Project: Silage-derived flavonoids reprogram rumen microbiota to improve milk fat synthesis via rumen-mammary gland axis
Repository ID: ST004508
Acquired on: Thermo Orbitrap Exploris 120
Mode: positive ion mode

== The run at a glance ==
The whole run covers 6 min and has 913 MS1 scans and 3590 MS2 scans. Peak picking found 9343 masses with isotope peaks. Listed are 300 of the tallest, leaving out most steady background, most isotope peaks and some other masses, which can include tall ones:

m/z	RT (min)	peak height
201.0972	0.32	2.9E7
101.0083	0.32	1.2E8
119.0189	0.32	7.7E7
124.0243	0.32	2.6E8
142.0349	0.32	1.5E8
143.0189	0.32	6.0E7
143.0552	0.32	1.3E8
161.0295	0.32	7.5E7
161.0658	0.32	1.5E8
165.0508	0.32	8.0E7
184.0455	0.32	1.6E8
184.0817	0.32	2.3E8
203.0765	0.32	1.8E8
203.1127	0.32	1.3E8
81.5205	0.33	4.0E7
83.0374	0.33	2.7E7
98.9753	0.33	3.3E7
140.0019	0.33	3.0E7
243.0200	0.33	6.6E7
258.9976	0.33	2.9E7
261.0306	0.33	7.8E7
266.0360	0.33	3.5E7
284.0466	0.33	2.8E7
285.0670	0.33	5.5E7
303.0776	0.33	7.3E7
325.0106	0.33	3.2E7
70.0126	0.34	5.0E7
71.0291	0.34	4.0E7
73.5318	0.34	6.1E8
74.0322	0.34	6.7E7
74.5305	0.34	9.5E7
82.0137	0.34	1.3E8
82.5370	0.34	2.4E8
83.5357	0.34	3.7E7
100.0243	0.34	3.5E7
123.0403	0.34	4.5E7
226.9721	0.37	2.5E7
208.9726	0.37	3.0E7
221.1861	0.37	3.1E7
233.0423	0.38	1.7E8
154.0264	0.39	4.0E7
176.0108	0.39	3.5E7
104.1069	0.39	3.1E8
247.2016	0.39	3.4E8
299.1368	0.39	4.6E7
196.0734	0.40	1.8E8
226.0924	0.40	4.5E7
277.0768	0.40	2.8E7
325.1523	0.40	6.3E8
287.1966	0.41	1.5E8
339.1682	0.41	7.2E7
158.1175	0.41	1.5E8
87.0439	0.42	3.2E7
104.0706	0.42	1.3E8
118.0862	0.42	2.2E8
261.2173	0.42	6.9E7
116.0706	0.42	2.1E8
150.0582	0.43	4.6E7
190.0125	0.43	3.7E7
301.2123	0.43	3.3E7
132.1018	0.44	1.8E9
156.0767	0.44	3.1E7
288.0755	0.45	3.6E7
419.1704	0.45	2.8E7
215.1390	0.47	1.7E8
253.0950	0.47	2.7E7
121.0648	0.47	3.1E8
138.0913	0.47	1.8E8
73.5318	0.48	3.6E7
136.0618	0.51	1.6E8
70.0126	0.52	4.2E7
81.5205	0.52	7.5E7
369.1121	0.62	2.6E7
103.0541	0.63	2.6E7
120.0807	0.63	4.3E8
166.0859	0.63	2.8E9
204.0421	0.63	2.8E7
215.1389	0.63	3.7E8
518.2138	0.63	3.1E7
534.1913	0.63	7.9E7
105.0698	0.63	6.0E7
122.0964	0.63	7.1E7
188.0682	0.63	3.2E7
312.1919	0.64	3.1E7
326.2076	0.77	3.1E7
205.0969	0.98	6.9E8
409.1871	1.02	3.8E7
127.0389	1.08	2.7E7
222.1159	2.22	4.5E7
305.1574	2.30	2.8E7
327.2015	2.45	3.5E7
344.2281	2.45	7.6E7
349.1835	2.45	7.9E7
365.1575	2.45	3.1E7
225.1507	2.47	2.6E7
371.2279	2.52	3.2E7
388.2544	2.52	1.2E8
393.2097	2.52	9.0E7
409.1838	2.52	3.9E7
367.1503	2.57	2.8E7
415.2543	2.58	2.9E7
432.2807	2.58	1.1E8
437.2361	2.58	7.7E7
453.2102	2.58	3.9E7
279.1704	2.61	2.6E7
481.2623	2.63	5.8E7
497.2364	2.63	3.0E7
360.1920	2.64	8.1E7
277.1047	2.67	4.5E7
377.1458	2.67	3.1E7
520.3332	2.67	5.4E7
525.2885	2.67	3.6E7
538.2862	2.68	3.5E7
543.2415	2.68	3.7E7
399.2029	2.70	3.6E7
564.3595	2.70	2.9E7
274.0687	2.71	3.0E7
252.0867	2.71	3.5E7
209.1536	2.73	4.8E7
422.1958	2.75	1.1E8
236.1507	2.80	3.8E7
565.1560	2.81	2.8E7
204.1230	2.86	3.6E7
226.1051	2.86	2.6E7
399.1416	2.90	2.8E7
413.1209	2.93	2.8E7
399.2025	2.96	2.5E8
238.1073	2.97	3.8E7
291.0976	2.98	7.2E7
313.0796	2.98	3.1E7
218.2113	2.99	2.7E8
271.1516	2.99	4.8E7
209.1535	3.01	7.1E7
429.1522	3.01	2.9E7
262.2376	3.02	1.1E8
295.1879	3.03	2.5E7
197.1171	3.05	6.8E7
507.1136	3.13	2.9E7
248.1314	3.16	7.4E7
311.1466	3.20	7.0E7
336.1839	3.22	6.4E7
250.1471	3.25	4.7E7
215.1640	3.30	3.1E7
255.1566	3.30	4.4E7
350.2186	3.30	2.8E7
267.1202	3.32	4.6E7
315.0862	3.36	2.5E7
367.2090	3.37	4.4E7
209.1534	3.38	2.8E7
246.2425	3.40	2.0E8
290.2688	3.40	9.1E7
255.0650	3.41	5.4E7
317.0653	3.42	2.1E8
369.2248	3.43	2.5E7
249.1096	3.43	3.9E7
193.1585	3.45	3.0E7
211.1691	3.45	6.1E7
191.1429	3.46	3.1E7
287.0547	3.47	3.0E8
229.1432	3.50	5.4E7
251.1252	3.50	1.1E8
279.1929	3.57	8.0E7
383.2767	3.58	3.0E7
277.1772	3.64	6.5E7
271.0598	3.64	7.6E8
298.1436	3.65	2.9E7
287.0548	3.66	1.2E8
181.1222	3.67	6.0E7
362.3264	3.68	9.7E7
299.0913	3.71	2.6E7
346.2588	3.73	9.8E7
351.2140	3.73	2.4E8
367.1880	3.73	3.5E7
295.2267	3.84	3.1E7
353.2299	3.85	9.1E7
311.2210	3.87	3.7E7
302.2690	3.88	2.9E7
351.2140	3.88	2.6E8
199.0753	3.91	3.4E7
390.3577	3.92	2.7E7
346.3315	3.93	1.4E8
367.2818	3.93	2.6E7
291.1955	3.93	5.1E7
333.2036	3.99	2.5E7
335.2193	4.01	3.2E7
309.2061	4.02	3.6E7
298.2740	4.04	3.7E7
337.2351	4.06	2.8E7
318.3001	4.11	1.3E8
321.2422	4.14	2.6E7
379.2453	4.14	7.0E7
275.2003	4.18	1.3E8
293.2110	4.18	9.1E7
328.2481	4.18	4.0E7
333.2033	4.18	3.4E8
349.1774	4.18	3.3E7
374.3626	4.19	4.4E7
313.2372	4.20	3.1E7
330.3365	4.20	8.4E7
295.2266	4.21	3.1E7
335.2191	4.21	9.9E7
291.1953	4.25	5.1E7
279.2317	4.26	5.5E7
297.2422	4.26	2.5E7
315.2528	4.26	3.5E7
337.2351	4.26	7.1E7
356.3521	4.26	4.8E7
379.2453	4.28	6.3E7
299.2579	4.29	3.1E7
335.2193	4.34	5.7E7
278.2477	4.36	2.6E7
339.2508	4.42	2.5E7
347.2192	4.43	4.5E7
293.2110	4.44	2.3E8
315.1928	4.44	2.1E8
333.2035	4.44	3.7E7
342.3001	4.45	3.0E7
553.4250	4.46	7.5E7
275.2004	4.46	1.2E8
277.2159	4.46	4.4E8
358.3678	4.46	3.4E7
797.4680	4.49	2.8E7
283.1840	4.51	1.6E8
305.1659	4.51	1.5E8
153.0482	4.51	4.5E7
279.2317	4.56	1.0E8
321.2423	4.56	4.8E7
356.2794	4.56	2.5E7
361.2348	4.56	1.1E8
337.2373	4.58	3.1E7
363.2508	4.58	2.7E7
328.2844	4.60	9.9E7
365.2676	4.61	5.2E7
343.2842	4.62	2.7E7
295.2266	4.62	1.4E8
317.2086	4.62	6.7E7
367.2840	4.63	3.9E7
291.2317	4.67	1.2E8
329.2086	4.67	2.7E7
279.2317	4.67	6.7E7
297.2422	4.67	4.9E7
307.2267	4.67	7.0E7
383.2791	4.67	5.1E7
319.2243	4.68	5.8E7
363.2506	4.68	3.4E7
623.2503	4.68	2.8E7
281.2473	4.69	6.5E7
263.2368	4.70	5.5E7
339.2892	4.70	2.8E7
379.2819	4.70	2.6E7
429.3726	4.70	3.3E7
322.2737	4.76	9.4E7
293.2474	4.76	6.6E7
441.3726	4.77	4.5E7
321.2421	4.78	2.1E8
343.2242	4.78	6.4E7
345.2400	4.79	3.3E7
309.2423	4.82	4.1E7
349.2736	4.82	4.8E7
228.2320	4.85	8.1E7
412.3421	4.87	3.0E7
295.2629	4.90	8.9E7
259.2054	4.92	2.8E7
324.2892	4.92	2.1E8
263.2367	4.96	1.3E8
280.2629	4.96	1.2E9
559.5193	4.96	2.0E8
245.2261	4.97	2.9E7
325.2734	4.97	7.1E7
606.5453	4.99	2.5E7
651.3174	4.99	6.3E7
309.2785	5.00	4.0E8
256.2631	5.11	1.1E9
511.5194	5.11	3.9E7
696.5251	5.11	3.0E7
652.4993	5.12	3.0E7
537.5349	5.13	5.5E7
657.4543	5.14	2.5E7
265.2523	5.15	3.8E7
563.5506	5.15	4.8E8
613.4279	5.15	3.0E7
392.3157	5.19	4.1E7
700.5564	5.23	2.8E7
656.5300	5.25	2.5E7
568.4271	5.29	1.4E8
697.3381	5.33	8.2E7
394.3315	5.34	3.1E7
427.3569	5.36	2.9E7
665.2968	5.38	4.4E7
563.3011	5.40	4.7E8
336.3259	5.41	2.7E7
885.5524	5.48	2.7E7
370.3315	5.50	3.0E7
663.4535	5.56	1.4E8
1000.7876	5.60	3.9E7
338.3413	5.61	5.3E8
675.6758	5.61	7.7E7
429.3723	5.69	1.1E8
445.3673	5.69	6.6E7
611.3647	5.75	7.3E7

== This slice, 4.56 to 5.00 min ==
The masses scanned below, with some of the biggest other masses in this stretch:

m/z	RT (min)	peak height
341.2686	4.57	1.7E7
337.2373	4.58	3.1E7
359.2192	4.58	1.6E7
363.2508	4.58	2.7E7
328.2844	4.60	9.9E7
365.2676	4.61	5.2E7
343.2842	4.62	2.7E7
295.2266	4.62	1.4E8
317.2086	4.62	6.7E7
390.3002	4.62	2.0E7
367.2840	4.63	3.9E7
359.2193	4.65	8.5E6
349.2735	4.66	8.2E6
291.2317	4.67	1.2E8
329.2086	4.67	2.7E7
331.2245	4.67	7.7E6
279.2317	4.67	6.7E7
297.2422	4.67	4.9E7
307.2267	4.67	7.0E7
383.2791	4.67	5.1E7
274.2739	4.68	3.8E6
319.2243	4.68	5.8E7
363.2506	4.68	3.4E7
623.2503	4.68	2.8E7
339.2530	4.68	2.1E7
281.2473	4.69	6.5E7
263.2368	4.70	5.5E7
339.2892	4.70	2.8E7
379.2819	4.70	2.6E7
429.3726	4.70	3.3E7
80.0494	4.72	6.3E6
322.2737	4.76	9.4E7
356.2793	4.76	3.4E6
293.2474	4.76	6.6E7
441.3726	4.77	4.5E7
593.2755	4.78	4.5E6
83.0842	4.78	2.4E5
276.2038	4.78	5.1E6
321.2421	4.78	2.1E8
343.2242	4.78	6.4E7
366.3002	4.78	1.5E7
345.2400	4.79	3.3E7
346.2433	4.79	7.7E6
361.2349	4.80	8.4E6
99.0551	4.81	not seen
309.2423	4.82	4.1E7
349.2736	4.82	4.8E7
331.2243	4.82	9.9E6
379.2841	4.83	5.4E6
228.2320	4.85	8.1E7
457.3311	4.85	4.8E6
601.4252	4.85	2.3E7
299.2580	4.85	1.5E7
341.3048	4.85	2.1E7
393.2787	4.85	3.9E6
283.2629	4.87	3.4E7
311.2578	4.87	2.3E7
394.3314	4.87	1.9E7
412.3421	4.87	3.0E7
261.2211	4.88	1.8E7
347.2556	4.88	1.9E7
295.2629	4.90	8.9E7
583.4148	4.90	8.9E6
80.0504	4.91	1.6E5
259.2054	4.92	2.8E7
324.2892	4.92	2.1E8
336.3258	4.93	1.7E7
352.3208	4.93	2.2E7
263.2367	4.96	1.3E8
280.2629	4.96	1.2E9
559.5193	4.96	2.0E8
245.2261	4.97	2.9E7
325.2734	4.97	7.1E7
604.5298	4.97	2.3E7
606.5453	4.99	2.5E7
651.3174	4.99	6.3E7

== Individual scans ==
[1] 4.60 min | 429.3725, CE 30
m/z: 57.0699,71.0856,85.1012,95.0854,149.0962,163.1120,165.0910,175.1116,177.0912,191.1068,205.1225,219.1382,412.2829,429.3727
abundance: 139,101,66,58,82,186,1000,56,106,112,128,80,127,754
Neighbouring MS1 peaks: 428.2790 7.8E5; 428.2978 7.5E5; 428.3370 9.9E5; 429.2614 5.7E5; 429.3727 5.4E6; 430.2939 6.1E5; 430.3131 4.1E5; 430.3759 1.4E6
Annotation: Composition C29H49O2+; not identified further. Confidence 0.99.
Annotated peaks: 57.0699 C4H9+; 71.0856 C5H11+; 85.1012 C6H13+; 95.0854 C7H11+; 149.0962 C10H13O+; 163.1120 C11H15O+; 165.0910 C10H13O2+; 175.1116 C12H15O+; 177.0912 C11H13O2+; 191.1068 C12H15O2+; 205.1225 C13H17O2+; 219.1382 C14H19O2+; 429.3727 C29H49O2+ precursor

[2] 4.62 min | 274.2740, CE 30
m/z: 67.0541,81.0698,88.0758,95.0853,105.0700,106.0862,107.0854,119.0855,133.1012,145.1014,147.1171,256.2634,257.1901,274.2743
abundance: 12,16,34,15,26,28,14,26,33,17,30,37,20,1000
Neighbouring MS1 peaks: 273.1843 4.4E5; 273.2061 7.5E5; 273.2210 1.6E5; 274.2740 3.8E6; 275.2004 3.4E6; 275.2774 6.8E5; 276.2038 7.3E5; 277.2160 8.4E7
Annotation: Composition C16H36NO2+; not identified further. Confidence 0.98.
Annotated peaks: 67.0541 C5H7+; 81.0698 C6H9+; 95.0853 C7H11+; 107.0854 C8H11+; 256.2634 C16H34NO+ (loss of H2O); 274.2743 C16H36NO2+ precursor

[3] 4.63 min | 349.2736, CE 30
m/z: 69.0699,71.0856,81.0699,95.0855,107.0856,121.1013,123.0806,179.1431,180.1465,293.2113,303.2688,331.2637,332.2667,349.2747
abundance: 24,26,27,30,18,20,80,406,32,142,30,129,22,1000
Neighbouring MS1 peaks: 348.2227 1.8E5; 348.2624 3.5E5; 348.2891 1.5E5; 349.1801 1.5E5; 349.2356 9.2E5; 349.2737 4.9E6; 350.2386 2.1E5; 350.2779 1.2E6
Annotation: Composition C22H37O3+; not identified further. Confidence 0.99.
Annotated peaks: 69.0699 C5H9+; 71.0856 C5H11+; 81.0699 C6H9+; 95.0855 C7H11+; 107.0856 C8H11+; 121.1013 C9H13+; 123.0806 C8H11O+; 179.1431 C12H19O+ (loss of C10H18O2); 293.2113 C18H29O3+ (loss of C4H8); 303.2688 C21H35O+ (loss of CH2O2); 331.2637 C22H35O2+ (loss of H2O); 349.2747 C22H37O3+ precursor

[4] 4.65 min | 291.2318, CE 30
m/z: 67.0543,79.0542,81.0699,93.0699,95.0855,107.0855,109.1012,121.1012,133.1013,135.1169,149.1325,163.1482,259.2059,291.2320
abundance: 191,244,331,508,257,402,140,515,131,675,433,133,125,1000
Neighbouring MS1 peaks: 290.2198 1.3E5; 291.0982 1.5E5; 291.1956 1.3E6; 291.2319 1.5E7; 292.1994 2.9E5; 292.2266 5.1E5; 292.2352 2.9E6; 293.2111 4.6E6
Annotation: Composition C19H31O2+; not identified further. Confidence 1.00.
Annotated peaks: 67.0543 C5H7+; 79.0542 C6H7+; 81.0699 C6H9+; 93.0699 C7H9+ (loss of C12H22O2); 95.0855 C7H11+ (loss of C12H20O2); 107.0855 C8H11+ (loss of C11H20O2); 109.1012 C8H13+ (loss of C11H18O2); 121.1012 C9H13+ (loss of C10H18O2); 133.1013 C10H13+ (loss of C9H18O2); 135.1169 C10H15+ (loss of C9H16O2); 149.1325 C11H17+ (loss of C8H14O2); 163.1482 C12H19+ (loss of C7H12O2); 259.2059 C18H27O+ (loss of CH4O); 291.2320 C19H31O2+ precursor

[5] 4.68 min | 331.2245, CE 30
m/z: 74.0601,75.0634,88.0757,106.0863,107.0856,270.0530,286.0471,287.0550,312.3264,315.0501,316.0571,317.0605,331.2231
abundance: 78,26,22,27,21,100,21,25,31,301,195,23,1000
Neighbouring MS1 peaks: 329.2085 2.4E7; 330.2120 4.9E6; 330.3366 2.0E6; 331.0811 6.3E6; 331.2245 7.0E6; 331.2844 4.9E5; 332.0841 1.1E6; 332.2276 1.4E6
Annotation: Ion formula probably C19H32NaO3+. This ion alone may not settle the call. The spectrum may be mixed.

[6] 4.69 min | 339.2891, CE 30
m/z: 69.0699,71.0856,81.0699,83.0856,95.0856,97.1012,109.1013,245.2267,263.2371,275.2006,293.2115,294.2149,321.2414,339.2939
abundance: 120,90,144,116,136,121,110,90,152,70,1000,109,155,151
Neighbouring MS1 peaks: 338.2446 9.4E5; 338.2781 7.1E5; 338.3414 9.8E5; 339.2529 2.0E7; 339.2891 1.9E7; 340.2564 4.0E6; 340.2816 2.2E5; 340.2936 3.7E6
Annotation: Composition C21H39O3+; not identified further. Much of the strong signal is not assigned to this ion. The spectrum may be mixed.

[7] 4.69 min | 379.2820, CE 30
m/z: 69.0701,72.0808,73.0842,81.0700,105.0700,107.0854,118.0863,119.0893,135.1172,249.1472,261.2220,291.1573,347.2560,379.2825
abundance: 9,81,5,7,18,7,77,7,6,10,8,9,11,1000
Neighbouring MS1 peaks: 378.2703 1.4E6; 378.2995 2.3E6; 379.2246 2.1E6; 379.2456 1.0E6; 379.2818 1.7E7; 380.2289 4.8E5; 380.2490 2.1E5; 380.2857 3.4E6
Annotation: Losses from the precursor: CH4O to 347.2560. Fragments with one fitting formula: 135.1172 C10H15+, 118.0863 C5H12NO2+, 107.0854 C8H11+, 105.0700 C8H9+, 81.0700 C6H9+, 72.0808 C4H10N+, 69.0701 C5H9+.

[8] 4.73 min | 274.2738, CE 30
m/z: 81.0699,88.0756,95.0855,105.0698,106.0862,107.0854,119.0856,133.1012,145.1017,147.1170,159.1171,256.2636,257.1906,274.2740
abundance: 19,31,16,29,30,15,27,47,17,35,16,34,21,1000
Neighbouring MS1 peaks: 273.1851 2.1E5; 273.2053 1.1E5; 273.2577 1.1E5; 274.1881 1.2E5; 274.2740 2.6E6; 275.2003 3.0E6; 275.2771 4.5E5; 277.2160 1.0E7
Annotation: Composition C16H36NO2+; not identified further.

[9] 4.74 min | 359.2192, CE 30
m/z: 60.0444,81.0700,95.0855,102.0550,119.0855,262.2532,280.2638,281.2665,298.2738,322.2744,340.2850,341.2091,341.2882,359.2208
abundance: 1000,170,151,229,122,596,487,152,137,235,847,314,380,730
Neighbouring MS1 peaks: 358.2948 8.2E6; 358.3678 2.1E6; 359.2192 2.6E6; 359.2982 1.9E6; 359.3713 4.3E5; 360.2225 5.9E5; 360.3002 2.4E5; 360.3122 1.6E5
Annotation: Composition C20H32NaO4+; not identified further. This ion alone may not settle the call. The spectrum may be mixed.

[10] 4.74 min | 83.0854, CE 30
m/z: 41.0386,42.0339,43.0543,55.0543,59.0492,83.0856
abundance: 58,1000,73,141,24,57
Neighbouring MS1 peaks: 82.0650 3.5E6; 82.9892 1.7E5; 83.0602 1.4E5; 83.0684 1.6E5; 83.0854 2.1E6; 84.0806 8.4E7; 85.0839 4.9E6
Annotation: Composition C6H11+; not identified further. Much of the strong signal is not assigned to this ion.

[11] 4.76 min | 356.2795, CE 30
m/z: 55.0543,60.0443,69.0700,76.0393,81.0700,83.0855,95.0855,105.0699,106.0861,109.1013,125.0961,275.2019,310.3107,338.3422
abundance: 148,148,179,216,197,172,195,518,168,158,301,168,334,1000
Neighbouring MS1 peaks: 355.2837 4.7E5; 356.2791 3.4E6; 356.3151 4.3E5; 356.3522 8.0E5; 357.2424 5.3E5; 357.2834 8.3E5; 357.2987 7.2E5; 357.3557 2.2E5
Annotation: Ion formula probably C20H38NO4+. Confidence 0.53.
Annotated peaks: 55.0543 C4H7+; 69.0700 C5H9+; 81.0700 C6H9+; 83.0855 C6H11+; 95.0855 C7H11+; 105.0699 C8H9+; 109.1013 C8H13+; 125.0961 C8H13O+

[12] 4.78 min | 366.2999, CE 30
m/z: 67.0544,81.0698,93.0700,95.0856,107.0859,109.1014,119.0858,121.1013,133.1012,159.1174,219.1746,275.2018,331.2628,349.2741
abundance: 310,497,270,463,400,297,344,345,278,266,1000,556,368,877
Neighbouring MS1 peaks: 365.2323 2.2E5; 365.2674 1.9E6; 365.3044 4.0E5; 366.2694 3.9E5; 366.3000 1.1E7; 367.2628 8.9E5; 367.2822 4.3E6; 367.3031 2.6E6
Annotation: Likely formula C22H36O3 ([M+NH4]+, ion C22H40NO3+). Confidence 0.83.
Annotated peaks: 67.0544 C5H7+; 81.0698 C6H9+; 93.0700 C7H9+; 95.0856 C7H11+; 107.0859 C8H11+; 109.1014 C8H13+; 119.0858 C9H11+; 121.1013 C9H13+; 133.1012 C10H13+; 159.1174 C12H15+; 219.1746 C15H23O+ (loss of C7H17NO2); 331.2628 C22H35O2+ (loss of H2O + NH3); 349.2741 C22H37O3+ (loss of NH3)

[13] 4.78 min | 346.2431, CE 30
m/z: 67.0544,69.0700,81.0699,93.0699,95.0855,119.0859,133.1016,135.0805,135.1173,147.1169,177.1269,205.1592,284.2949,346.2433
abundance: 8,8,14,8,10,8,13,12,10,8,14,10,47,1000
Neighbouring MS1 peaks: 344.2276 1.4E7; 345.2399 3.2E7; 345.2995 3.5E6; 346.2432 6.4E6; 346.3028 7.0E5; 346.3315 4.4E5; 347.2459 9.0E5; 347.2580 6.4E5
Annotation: Fragments with one fitting formula: 135.1173 C10H15+, 135.0805 C9H11O+, 133.1016 C10H13+, 119.0859 C9H11+, 95.0855 C7H11+, 93.0699 C7H9+, 81.0699 C6H9+, 69.0700 C5H9+, 67.0544 C5H7+.

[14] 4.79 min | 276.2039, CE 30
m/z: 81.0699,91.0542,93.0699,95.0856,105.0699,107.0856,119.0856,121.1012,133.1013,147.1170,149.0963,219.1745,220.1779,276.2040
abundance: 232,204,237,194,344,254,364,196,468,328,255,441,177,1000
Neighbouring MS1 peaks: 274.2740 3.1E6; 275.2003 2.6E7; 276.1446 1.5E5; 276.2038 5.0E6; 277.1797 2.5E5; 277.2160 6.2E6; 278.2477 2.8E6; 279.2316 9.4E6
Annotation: Composition C18H27O2+; not identified further. The selected precursor is its M+1 isotope peak. Confidence 0.97.

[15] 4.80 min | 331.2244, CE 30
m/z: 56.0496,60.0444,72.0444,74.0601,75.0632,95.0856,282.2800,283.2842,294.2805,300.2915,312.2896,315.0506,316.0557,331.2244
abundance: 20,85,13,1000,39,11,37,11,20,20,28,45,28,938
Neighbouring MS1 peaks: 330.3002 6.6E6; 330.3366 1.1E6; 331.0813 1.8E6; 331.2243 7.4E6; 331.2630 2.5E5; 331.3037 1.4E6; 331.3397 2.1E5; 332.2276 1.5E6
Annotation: Composition C19H32NaO3+; not identified further. This ion alone may not settle the call.

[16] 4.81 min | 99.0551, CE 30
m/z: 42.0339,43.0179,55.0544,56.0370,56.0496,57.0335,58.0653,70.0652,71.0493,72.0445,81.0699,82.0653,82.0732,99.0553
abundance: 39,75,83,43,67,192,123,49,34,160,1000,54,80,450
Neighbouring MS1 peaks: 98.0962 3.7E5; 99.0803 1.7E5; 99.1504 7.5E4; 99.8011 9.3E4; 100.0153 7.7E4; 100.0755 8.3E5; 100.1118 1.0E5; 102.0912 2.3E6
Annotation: Ion formula probably C4H7N2O+. The call may need more than this one scan.

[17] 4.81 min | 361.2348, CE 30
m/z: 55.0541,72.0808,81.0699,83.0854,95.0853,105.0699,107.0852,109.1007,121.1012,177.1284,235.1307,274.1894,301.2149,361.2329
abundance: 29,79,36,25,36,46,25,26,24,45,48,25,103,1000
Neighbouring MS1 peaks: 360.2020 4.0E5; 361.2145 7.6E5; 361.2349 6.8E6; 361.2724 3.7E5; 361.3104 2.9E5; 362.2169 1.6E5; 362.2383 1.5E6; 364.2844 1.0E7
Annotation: Losses from the precursor: C2H4O2 to 301.2149. Fragments with one fitting formula: 121.1012 C9H13+, 109.1007 C8H13+, 107.0852 C8H11+, 105.0699 C8H9+, 95.0853 C7H11+, 83.0854 C6H11+, 81.0699 C6H9+, 72.0808 C4H10N+, 55.0541 C4H7+.

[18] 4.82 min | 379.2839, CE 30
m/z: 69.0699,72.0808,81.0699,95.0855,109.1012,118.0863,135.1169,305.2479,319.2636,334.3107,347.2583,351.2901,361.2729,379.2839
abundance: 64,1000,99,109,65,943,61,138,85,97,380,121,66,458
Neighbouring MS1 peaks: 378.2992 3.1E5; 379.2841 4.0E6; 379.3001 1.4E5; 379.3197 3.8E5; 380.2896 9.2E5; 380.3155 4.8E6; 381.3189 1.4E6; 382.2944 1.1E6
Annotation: Composition C23H39O4+; not identified further. A better scan would help confirm this. Much of the strong signal is not assigned to this ion.

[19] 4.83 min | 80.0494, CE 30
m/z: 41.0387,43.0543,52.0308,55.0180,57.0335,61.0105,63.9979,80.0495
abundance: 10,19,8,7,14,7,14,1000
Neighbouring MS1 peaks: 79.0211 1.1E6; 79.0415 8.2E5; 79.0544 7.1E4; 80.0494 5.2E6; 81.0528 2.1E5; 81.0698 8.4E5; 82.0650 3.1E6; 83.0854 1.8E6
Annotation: Ion formula probably C5H6N+.

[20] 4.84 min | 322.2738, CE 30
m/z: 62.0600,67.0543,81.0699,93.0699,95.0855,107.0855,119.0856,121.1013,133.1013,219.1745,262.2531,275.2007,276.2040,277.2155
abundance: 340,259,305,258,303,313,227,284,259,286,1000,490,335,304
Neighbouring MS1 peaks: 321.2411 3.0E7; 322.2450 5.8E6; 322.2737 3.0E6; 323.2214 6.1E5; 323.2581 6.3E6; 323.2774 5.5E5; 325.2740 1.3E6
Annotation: A weak lead: NAE 18:3, C20H35NO2, [M+H]+. Confidence 0.50. The spectrum may be mixed.
Annotated peaks: 62.0600 C2H8NO+; 67.0543 C5H7+; 81.0699 C6H9+; 93.0699 C7H9+; 95.0855 C7H11+; 107.0855 C8H11+; 119.0856 C9H11+; 121.1013 C9H13+; 133.1013 C10H13+ (loss of C10H23NO2); 219.1745 C15H23O+ (loss of C5H13NO); 262.2531 C18H32N+ (loss of C2H4O2); 277.2155 C18H29O2+ (loss of C2H7N)

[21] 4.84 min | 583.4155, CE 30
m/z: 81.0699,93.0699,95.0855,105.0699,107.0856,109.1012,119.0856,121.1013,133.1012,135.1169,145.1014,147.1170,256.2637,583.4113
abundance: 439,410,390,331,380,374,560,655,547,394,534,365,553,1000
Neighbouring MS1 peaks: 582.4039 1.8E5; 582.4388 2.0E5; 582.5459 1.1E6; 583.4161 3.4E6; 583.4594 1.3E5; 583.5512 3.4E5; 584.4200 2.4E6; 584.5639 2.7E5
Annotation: Likely formula C40H54O3 ([M+H]+, ion C40H55O3+). Confidence 0.79.
Annotated peaks: 81.0699 C6H9+; 93.0699 C7H9+; 95.0855 C7H11+; 105.0699 C8H9+; 107.0856 C8H11+; 109.1012 C8H13+; 119.0856 C9H11+; 121.1013 C9H13+; 133.1012 C10H13+; 135.1169 C10H15+; 145.1014 C11H13+; 147.1170 C11H15+; 583.4113 C40H55O3+ precursor

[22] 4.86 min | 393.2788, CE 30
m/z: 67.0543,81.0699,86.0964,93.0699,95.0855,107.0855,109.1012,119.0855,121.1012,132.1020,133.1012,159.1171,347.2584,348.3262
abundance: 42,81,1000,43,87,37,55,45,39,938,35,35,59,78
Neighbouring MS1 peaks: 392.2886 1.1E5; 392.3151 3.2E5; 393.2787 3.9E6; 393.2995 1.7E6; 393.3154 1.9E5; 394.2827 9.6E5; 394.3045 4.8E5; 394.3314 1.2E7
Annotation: Fragments with one fitting formula: 132.1020 C6H14NO2+, 109.1012 C8H13+, 95.0855 C7H11+, 86.0964 C5H12N+, 81.0699 C6H9+. Commonly read as 86.0964 (leucine or isoleucine immonium), though other structures fit.

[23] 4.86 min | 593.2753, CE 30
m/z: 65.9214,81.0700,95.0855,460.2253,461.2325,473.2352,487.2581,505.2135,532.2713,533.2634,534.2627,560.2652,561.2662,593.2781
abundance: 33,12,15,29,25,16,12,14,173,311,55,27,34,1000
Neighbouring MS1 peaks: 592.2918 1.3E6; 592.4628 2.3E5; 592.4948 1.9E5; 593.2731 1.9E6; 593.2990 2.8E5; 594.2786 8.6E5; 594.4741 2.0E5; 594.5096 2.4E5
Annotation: Ion formula probably C35H37N4O5+. This ion alone may not settle the call.

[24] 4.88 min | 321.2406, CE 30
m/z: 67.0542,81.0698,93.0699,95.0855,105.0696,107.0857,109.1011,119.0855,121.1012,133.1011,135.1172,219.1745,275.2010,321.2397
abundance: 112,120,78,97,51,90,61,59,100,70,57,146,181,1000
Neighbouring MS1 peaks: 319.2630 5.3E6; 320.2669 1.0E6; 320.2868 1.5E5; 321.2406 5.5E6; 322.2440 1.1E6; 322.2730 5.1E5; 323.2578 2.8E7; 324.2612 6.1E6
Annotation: Likely formula C18H34O3 ([M+Na]+, ion C18H34NaO3+). This ion alone may not settle the call. Confidence 0.77.
Annotated peaks: 67.0542 C5H7+; 81.0698 C6H9+; 93.0699 C7H9+; 95.0855 C7H11+; 105.0696 C8H9+; 107.0857 C8H11+; 109.1011 C8H13+; 119.0855 C9H11+; 121.1012 C9H13+; 133.1011 C10H13+; 135.1172 C10H15+; 219.1745 C15H23O+; 321.2397 C18H34NaO3+ precursor

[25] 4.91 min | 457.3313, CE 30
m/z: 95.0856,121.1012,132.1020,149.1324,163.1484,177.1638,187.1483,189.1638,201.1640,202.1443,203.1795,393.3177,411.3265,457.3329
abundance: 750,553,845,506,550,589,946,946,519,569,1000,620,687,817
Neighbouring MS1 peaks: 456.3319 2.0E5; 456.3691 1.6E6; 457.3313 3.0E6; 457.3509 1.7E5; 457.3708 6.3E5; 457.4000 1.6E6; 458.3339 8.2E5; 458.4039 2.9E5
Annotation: Losses from the precursor: CH2O2 to 411.3265. Fragments with one fitting formula: 163.1484 C12H19+, 149.1324 C11H17+, 132.1020 C6H14NO2+, 121.1012 C9H13+, 95.0856 C7H11+.

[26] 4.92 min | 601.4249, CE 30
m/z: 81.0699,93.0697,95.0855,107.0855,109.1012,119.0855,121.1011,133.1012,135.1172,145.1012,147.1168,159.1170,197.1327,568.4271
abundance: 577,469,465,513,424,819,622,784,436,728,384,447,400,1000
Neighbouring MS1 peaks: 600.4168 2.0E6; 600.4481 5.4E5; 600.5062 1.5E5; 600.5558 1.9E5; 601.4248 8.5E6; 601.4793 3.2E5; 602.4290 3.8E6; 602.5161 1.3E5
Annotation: Composition C40H57O4+; not identified further. Confidence 1.00.
Annotated peaks: 81.0699 C6H9+; 93.0697 C7H9+; 95.0855 C7H11+; 107.0855 C8H11+; 109.1012 C8H13+; 119.0855 C9H11+; 121.1011 C9H13+; 133.1012 C10H13+; 135.1172 C10H15+; 145.1012 C11H13+; 147.1168 C11H15+; 159.1170 C12H15+; 197.1327 C15H17+

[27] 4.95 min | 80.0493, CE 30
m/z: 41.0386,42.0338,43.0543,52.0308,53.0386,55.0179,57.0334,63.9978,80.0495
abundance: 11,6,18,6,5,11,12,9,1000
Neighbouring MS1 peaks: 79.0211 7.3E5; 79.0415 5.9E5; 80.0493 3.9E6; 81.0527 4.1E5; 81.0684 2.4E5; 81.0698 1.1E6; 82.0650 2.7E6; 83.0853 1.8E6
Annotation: Ion formula probably C5H6N+.

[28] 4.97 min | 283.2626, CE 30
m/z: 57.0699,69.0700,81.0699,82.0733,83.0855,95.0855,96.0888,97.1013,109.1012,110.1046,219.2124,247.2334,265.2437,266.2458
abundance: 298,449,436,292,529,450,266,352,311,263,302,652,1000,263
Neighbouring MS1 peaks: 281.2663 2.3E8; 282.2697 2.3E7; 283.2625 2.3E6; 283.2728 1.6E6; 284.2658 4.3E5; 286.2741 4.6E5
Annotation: Composition C18H35O2+; not identified further. Confidence 0.92.
Annotated peaks: 57.0699 C4H9+; 69.0700 C5H9+; 81.0699 C6H9+; 83.0855 C6H11+; 95.0855 C7H11+ (loss of C11H24O2); 97.1013 C7H13+ (loss of C11H22O2); 109.1012 C8H13+ (loss of C10H22O2)

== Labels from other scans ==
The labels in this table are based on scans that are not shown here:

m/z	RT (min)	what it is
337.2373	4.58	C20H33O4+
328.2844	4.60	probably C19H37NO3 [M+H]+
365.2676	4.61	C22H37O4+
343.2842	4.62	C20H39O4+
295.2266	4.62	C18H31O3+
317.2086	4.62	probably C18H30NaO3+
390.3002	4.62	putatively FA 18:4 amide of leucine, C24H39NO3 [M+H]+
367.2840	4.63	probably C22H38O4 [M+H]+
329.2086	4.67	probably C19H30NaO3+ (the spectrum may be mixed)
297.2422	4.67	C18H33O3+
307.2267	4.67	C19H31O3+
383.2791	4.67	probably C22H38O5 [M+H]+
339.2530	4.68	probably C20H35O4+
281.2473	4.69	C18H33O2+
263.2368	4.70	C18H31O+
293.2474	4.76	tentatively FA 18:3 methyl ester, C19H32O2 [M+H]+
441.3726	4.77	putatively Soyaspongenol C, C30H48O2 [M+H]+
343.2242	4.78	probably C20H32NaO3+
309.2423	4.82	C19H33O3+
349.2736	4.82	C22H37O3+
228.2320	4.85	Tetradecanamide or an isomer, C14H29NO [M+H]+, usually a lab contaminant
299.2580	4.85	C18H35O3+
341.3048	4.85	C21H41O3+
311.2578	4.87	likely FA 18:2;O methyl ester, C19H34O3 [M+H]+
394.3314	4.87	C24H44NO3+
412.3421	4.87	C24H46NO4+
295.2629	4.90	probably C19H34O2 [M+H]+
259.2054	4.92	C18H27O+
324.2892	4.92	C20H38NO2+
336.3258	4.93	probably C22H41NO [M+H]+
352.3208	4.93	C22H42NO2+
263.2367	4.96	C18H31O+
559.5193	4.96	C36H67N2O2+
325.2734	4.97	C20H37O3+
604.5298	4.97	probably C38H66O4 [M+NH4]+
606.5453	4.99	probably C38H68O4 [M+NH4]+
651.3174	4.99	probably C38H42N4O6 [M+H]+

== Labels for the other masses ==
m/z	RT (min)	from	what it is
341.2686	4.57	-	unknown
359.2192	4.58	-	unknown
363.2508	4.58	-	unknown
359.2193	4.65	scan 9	probably C20H32NaO4+ (the spectrum may be mixed)
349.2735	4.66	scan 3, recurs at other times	C22H37O3+ (perhaps background, or a peak's tail)
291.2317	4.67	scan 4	C19H31O2+
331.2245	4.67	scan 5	tentatively C19H32NaO3+ (the spectrum may be mixed)
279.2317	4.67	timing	probably [M+H-H2O]+ of the molecule that gives 297.2422 (C18H32O3)
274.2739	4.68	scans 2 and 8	C16H36NO2+
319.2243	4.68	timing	probably [M+Na]+ of the molecule that gives 297.2422 (C18H32O3)
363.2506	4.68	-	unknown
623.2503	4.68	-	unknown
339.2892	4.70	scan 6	probably C21H39O3+ (the spectrum may be mixed)
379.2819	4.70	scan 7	unknown
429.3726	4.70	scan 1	C29H49O2+
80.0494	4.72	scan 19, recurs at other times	tentatively C5H6N+ (perhaps background, or a peak's tail)
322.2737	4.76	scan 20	tentatively NAE 18:3, C20H35NO2 [M+H]+ (the spectrum may be mixed)
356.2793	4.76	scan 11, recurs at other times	tentatively C20H38NO4+ (perhaps background, or a peak's tail)
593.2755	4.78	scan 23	tentatively C35H37N4O5+
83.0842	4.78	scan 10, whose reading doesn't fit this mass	unknown
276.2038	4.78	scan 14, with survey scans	probably an isotope peak of 275.2004
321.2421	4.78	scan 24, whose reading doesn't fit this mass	unknown
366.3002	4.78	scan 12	probably C22H36O3 [M+NH4]+
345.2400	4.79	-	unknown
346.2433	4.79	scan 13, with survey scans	probably an isotope peak of 345.2400
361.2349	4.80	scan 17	unknown
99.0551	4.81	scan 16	tentatively C4H7N2O+ (not in the survey scan, so doubtful)
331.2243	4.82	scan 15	probably C19H32NaO3+
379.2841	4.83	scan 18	probably C23H39O4+ (the spectrum may be mixed)
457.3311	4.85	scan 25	unknown
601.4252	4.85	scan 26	C40H57O4+
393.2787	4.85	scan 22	unknown
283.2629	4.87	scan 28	C18H35O2+
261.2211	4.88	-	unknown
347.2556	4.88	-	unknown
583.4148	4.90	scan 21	probably C40H54O3 [M+H]+
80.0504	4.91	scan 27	tentatively C5H6N+
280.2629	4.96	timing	probably [M+NH4]+ of the molecule that gives 263.2367 (C18H30O)
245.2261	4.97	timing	probably [M+H-H2O]+ of the molecule that gives 263.2367 (C18H30O)

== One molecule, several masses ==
- At 4.67 min, 3 masses probably come from one molecule, C18H32O3: 297.2422 [M+H]+, 319.2243 [M+Na]+ and 279.2317 [M+H-H2O]+.
- At 4.96 min, 3 masses probably come from one molecule, C18H30O: 263.2367 [M+H]+, 280.2629 [M+NH4]+ and 245.2261 [M+H-H2O]+.